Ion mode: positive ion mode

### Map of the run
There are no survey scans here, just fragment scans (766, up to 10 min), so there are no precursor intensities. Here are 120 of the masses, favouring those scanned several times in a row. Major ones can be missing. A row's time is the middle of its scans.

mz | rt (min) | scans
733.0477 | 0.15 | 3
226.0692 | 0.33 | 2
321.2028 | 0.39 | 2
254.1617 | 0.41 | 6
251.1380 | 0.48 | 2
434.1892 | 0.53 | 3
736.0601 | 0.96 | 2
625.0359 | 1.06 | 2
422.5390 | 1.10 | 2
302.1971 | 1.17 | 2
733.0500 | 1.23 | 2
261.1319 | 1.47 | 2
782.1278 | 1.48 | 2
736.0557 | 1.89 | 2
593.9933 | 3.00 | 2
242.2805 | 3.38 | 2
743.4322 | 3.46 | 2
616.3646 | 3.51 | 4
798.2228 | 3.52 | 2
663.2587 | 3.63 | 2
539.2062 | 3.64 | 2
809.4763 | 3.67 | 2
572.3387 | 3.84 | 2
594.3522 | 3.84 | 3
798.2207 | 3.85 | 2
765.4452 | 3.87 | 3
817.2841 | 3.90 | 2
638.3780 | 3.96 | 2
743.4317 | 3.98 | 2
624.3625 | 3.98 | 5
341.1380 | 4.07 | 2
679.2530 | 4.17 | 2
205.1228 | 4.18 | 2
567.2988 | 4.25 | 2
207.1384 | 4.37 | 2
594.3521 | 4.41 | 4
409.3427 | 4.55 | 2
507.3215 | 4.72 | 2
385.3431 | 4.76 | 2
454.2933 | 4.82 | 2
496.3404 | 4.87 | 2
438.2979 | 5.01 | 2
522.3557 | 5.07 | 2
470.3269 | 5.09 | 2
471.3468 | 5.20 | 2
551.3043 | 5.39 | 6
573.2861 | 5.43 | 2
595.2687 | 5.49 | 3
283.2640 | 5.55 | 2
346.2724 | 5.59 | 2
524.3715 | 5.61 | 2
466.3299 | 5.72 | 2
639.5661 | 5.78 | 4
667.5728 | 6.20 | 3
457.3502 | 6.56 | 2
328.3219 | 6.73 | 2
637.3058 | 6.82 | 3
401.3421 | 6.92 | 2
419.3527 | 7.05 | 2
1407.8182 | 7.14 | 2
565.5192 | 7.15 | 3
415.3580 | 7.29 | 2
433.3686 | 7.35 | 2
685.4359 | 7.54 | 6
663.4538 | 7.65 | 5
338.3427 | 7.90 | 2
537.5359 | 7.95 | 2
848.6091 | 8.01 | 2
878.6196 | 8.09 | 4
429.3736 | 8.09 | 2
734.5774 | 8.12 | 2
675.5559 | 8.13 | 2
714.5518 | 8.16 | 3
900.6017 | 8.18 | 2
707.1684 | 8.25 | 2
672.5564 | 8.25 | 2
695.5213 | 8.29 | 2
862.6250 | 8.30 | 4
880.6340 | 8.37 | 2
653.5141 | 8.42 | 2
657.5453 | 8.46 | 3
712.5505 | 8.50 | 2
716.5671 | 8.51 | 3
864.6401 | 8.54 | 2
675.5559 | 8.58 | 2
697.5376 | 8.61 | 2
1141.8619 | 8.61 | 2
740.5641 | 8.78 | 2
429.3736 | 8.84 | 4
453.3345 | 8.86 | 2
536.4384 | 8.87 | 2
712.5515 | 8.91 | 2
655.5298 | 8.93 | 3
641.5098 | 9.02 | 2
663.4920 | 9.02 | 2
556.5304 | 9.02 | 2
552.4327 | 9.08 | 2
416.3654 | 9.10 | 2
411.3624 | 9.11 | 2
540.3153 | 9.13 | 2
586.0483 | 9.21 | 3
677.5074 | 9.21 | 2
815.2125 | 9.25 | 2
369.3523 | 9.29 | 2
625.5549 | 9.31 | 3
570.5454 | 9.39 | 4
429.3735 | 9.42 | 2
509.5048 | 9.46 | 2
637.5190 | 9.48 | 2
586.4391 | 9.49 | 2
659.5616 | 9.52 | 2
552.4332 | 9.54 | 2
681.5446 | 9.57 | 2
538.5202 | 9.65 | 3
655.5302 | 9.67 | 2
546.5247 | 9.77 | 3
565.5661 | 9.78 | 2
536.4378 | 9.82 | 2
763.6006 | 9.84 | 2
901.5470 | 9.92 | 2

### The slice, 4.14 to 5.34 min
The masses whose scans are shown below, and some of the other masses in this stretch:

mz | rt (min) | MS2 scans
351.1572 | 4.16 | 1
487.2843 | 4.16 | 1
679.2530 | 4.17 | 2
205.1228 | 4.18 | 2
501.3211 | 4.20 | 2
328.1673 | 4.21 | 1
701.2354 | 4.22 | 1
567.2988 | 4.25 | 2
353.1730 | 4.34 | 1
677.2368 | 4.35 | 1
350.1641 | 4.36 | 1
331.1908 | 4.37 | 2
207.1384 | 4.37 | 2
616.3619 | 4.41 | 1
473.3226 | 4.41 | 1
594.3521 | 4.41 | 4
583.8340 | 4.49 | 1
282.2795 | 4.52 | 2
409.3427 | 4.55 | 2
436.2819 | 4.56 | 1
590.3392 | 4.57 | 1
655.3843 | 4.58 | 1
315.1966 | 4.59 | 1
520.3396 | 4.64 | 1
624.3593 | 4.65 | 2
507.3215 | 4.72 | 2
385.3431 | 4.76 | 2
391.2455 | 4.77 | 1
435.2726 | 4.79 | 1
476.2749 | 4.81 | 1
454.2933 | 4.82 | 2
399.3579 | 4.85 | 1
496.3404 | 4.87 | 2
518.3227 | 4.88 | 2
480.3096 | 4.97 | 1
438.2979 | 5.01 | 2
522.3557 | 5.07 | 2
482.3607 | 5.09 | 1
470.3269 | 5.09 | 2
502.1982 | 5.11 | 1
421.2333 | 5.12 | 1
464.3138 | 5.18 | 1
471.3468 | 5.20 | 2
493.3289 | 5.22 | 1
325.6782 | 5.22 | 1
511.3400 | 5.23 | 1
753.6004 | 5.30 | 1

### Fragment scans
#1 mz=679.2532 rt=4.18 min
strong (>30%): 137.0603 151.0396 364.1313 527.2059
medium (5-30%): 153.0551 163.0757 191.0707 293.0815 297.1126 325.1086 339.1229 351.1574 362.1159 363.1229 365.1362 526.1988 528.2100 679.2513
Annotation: Formula candidates: C33H44O13P+, score 0.66; C28H43N2O17+, score 0.09. The first would be C33H43O13P as [M+H]+. Assuming C33H44O13P+: peaks explained: 527.2059 C25H36O10P+, 351.1574 C15H28O7P+, 325.1086 C19H17O5+, 293.0815 C18H13O4+, 191.0707 C11H11O3+, 163.0757 C10H11O2+, 153.0551 C8H9O3+, 151.0396 C8H7O3+, 137.0603 C8H9O2+.

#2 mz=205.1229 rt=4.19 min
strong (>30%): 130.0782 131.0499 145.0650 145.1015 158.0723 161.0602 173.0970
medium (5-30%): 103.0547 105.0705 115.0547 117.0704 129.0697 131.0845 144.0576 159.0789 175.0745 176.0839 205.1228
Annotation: The ion is C13H17O2+.
Peaks:
  103.0547 C8H7+ (loss of C5H10O2)
  105.0705 C8H9+ (loss of C5H8O2)
  115.0547 C9H7+ (loss of C4H10O2)
  117.0704 C9H9+ (loss of C4H8O2)
  129.0697 C10H9+ (loss of C3H8O2)
  130.0782 C10H10+•
  131.0499 C9H7O+ (loss of C4H10O)
  144.0576 C10H8O+•
  145.0650 C10H9O+ (loss of C3H8O)
  145.1015 C11H13+ (loss of C2H4O2)
  161.0602 C10H9O2+ (loss of C3H8)
  173.0970 C12H13O+ (loss of CH4O)
  176.0839 C11H12O2+•
  205.1228 precursor

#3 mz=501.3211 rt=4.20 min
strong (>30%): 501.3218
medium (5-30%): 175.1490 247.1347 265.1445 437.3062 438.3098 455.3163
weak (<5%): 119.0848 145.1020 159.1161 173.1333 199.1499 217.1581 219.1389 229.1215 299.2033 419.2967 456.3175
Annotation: C30H45O6+; most likely C30H44O6 as [M+H]+. No structure assigned. Likely class: Prenol lipids.
Peaks:
  145.1020 C11H13+
  173.1333 C13H17+
  175.1490 C13H19+
  199.1499 C15H19+
  219.1389 C14H19O2+
  247.1347 C15H19O3+
  265.1445 C15H21O4+
  299.2033 C20H27O2+
  419.2967 C29H39O2+
  437.3062 C29H41O3+ (loss of CH2O2 + H2O)
  455.3163 C29H43O4+ (loss of CH2O2)
  501.3218 precursor

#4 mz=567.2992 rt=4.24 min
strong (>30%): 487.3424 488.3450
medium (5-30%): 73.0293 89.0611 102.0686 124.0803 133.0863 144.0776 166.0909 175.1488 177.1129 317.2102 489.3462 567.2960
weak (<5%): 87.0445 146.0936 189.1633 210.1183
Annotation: Losses from the precursor: SO3 to 487.3424. Fragments with one fitting formula: 73.0293 C3H5O2+.

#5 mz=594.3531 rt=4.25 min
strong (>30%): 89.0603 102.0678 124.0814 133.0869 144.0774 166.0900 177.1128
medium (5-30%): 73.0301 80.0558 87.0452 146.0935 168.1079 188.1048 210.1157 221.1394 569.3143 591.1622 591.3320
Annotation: Fragments with one fitting formula: 144.0774 C5H10N3O2+, 133.0869 C6H13O3+, 89.0603 C4H9O2+, 87.0452 C4H7O2+.

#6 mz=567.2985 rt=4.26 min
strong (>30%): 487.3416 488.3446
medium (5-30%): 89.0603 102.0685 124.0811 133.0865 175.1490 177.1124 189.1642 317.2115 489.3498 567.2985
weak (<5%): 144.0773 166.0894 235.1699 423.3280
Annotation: Losses from the precursor: SO3 to 487.3416. Fragments with one fitting formula: 133.0865 C6H13O3+, 89.0603 C4H9O2+.

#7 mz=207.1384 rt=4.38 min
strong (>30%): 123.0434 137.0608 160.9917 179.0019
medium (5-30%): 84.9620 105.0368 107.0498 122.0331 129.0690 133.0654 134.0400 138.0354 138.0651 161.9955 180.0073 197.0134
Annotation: Fragments with one fitting formula: 137.0608 C8H9O2+, 107.0498 C7H7O+.

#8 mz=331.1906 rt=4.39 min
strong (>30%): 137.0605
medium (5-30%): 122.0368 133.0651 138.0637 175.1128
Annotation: Likely dihydroguaiaretic acid, COc1cc(CC(C)C(C)Cc2ccc(O)c(OC)c2)ccc1O (C20H26O4, [M+H]+). Likely class: Dibenzylbutane lignans.
Candidates for C20H26O4 [M+H]+, with the chance of each:
  dihydroguaiaretic acid, COc1cc(CC(C)C(C)Cc2ccc(O)c(OC)c2)ccc1O, p=0.72
  none of these, p=0.28
Peaks:
  133.0651 C9H9O+ (loss of C11H18O3)
  137.0605 C8H9O2+ (piece *Cc1ccc(O)c(OC)c1)
  175.1128 C12H15O+ (loss of C8H12O3)

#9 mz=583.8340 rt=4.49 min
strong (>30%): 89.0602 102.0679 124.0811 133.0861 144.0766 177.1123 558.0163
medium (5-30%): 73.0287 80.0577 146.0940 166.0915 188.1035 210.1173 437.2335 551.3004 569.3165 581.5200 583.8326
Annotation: Fragments with one fitting formula: 144.0766 C5H10N3O2+, 89.0602 C4H9O2+, 73.0287 C3H5O2+.

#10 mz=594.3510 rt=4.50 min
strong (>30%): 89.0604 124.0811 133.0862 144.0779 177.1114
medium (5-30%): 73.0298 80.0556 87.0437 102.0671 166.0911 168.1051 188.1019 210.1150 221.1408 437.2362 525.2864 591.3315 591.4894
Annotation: Fragments with one fitting formula: 89.0604 C4H9O2+, 87.0437 C4H7O2+.

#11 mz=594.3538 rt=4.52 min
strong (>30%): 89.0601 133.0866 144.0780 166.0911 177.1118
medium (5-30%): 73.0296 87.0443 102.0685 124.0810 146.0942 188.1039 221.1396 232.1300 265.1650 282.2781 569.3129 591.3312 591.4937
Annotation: Fragments with one fitting formula: 133.0866 C6H13O3+, 89.0601 C4H9O2+, 87.0443 C4H7O2+.

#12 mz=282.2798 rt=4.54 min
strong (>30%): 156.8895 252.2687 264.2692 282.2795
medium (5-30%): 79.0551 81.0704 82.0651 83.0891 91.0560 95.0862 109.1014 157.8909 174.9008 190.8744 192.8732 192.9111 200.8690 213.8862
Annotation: The ion is C18H36NO+.
Peaks:
  79.0551 C6H7+
  81.0704 C6H9+
  82.0651 C5H8N+
  95.0862 C7H11+ (loss of C11H25NO)
  109.1014 C8H13+ (loss of C10H23NO)
  252.2687 C17H34N+ (loss of CH2O)
  264.2692 C18H34N+ (loss of H2O)
  282.2795 precursor

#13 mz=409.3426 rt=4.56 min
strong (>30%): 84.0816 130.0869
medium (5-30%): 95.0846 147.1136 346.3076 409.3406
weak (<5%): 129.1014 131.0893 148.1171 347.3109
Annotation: C24H44N2O3, seen as [M+H]+: FA 18:2 amide of lysine. The chain is known only by its carbons and double bonds.
Peaks:
  84.0816 C5H10N+
  130.0869 C6H12NO2+
  147.1136 C6H15N2O2+
  409.3406 precursor

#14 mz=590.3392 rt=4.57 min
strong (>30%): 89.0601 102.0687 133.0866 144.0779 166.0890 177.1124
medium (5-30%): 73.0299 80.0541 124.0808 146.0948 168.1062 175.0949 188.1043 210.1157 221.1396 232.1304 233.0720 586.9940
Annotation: Fragments with one fitting formula: 133.0866 C6H13O3+, 89.0601 C4H9O2+.

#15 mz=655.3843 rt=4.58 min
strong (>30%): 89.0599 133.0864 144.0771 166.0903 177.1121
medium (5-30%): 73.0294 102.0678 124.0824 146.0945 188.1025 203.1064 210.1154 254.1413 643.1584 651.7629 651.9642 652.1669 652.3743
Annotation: Fragments with one fitting formula: 144.0771 C5H10N3O2+, 89.0599 C4H9O2+, 73.0294 C3H5O2+.

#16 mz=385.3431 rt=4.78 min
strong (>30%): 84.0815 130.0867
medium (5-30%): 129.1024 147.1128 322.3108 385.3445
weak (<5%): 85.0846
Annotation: Neutral formula C22H44N2O3 ([M+H]+); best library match Lys-C16:0, SMILES CCCCCCCCCCCCCCCC(=O)NC(CCCCN)C(=O)O. Chain isomers are possible.
Peaks:
  84.0815 C5H10N+
  129.1024 C6H13N2O+
  130.0867 C6H12NO2+
  147.1128 C6H15N2O2+
  322.3108 C21H40NO+ (loss of CH5NO2)
  385.3445 precursor

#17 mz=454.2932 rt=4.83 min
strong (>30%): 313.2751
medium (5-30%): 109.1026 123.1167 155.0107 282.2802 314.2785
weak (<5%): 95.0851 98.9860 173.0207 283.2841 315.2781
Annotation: Lipid: LPE 16:0 (C21H44NO7P, [M+H]+).
Peaks:
  109.1026 C8H13+
  123.1167 C9H15+
  155.0107 C3H8O5P+
  282.2802 C18H36NO+ (loss of C3H9O6P)
  313.2751 C19H37O3+ (loss of C2H8NO4P)

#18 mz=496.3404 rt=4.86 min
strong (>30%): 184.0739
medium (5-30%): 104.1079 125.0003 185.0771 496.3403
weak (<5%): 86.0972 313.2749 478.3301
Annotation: Lipid: LPC 16:0 (C24H50NO7P, [M+H]+).
Peaks:
  86.0972 C5H12N+
  104.1079 C5H14NO+
  125.0003 C2H6O4P+
  184.0739 C5H15NO4P+
  313.2749 C19H37O3+ (loss of C5H14NO4P)
  478.3301 C24H49NO6P+ (loss of H2O)
  496.3403 precursor

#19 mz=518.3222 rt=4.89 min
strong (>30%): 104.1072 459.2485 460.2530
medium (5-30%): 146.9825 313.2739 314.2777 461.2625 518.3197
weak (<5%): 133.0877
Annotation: Comes out with scan 18, and together they fit one molecule, C24H50NO7P, as [M+H]+ there and [M+Na]+ here. [M+Na]+ of LPC 16:0, C24H50NO7P.
Peaks:
  104.1072 C5H14NO+
  146.9825 C2H5NaO4P+
  313.2739 C19H37O3+
  459.2485 C21H41NaO7P+ (loss of C3H9N)
  518.3197 precursor

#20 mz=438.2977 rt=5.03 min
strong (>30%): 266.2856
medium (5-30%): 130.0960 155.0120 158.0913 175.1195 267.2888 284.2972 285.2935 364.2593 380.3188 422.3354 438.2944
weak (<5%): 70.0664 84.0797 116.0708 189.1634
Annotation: Likely the lipid LPE O-16:1 (C21H44NO6P, [M+H]+). This scan alone may not settle the call.
Peaks:
  70.0664 C4H8N+
  116.0708 C5H10NO2+
  155.0120 C3H8O5P+
  266.2856 C18H36N+ (loss of C3H9O6P)
  284.2972 C18H38NO+ (loss of C3H7O5P)

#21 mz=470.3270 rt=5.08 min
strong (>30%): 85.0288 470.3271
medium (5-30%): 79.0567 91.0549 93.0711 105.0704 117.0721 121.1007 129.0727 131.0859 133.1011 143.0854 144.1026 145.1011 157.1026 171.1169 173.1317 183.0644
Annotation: Tentatively the lipid CAR 22:7 (C29H43NO4, [M+H]+).
Peaks:
  85.0288 C4H5O2+
  91.0549 C7H7+
  93.0711 C7H9+
  105.0704 C8H9+
  121.1007 C9H13+
  131.0859 C10H11+
  133.1011 C10H13+
  143.0854 C11H11+
  144.1026 C7H14NO2+
  145.1011 C11H13+
  157.1026 C12H13+
  171.1169 C13H15+
  470.3271 precursor

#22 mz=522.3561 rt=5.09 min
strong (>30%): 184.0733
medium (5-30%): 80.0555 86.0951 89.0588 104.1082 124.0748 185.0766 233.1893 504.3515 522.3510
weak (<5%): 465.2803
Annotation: Fragments are those of a lysophosphatidylcholine. Mass fits LPC 18:1, C26H52NO7P, as [M+H]+.
Peaks:
  104.1082 C5H14NO+
  184.0733 C5H15NO4P+

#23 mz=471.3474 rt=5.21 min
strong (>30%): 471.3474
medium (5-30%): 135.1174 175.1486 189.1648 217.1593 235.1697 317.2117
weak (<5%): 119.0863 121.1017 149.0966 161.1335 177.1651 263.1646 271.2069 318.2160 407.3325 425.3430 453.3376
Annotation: Likely enoxolone, CC1(C(=O)O)CCC2(C)CCC3(C)C(=CC(=O)C4C5(C)CCC(O)C(C)(C)C5CCC43C)C2C1 (C30H46O4, [M+H]+).
Candidates for C30H46O4 [M+H]+, with the chance of each:
  enoxolone, CC1(C(=O)O)CCC2(C)CCC3(C)C(=CC(=O)C4C5(C)CCC(O)C(C)(C)C5CCC43C)C2C1, p=0.86
  none of these, p=0.14
Peaks:
  119.0863 C9H11+
  121.1017 C9H13+
  135.1174 C10H15+
  149.0966 C10H13O+
  161.1335 C12H17+
  175.1486 C13H19+
  177.1651 C13H21+
  189.1648 C14H21+
  217.1593 C15H21O+
  235.1697 C15H23O2+
  263.1646 C16H23O3+
  271.2069 C19H27O+
  317.2117 C20H29O3+ (loss of C10H18O)
  407.3325 C29H43O+ (loss of CH2O2 + H2O)
  425.3430 C29H45O2+ (loss of CH2O2)
  453.3376 C30H45O3+ (loss of H2O)
  471.3474 precursor

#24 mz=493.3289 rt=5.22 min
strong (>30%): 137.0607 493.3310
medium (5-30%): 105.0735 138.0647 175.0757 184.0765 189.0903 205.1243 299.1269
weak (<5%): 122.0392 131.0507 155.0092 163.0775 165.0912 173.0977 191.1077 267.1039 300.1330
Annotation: Comes out with scan 23, and together they fit one molecule, C30H46O4, as [M+H]+ there and [M+Na]+ here. The ion is then C30H46NaO4+.
Peaks:
  131.0507 C9H7O+
  137.0607 C8H9O2+
  173.0977 C12H13O+
  175.0757 C11H11O2+
  189.0903 C10H14NaO2+
  205.1243 C13H17O2+
  299.1269 C16H20NaO4+ (loss of C14H26)
  493.3310 precursor

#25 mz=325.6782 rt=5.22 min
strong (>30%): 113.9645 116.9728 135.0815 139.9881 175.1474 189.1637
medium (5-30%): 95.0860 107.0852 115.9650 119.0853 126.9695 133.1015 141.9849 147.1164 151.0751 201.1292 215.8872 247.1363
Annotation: Fragments with one fitting formula: 119.0853 C9H11+, 107.0852 C8H11+, 95.0860 C7H11+.

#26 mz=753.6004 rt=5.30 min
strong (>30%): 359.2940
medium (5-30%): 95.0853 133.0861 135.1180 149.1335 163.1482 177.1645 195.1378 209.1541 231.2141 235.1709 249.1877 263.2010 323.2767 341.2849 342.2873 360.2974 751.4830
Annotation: The ion is C48H81O6+.

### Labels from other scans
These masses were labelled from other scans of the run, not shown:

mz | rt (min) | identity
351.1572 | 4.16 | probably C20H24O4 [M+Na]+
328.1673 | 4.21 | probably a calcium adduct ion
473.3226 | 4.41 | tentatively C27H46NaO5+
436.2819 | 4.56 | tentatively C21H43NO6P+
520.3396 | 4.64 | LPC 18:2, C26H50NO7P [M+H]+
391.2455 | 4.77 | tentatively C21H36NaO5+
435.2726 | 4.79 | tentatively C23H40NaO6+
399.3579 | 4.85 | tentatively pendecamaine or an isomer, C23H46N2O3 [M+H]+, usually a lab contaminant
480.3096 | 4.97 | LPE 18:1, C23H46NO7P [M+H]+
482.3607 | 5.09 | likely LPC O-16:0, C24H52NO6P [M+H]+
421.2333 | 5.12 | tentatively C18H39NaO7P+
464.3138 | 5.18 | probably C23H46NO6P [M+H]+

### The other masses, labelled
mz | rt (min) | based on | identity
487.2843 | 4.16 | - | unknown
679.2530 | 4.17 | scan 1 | unknown
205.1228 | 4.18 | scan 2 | C13H17O2+
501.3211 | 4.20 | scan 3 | probably C30H44O6 [M+H]+
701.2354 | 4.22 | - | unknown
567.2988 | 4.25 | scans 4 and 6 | unknown
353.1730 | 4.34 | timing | probably [M+Na]+ of the molecule that gives 331.1908 (likely dihydroguaiaretic acid)
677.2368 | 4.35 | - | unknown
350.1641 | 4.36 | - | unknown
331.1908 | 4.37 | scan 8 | likely dihydroguaiaretic acid, C20H26O4 [M+H]+
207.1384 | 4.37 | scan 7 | unknown
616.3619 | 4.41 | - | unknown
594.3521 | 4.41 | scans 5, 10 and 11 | unknown
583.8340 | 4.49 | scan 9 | unknown
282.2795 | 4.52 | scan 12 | C18H36NO+
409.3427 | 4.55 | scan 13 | putatively FA 18:2 amide of lysine, C24H44N2O3 [M+H]+
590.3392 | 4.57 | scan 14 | unknown
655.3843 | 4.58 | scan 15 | unknown
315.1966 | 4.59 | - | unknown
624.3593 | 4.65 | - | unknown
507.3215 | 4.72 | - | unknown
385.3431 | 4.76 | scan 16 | putatively Lys-C16:0 or an isomer, C22H44N2O3 [M+H]+
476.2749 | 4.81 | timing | probably [M+Na]+ of the molecule that gives 454.2933 (LPE 16:0)
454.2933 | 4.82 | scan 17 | LPE 16:0, C21H44NO7P [M+H]+
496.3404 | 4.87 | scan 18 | LPC 16:0, C24H50NO7P [M+H]+
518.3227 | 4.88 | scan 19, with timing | probably [M+Na]+ of the molecule that gives 496.3404 (LPC 16:0)
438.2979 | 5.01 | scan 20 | likely LPE O-16:1, C21H44NO6P [M+H]+
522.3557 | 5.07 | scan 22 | LPC 18:1, C26H52NO7P [M+H]+
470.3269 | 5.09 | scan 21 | tentatively CAR 22:7, C29H43NO4 [M+H]+
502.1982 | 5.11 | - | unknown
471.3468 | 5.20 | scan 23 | likely enoxolone, C30H46O4 [M+H]+
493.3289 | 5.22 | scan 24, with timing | probably [M+Na]+ of the molecule that gives 471.3468 (likely enoxolone)
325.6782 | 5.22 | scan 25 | unknown
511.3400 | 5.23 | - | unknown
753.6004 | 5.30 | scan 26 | probably C48H81O6+

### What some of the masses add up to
- At 4.37 min, 2 masses probably come from one molecule, likely dihydroguaiaretic acid (C20H26O4): 331.1908 [M+H]+ and 353.1730 [M+Na]+.
- At 4.82 min, 2 masses probably come from one molecule, LPE 16:0 (C21H44NO7P): 454.2933 [M+H]+ and 476.2749 [M+Na]+.
- At 4.87 min, 2 masses probably come from one molecule, LPC 16:0 (C24H50NO7P): 496.3404 [M+H]+ and 518.3227 [M+Na]+.
- At 5.20 min, 2 masses probably come from one molecule, likely enoxolone (C30H46O4): 471.3468 [M+H]+ and 493.3289 [M+Na]+.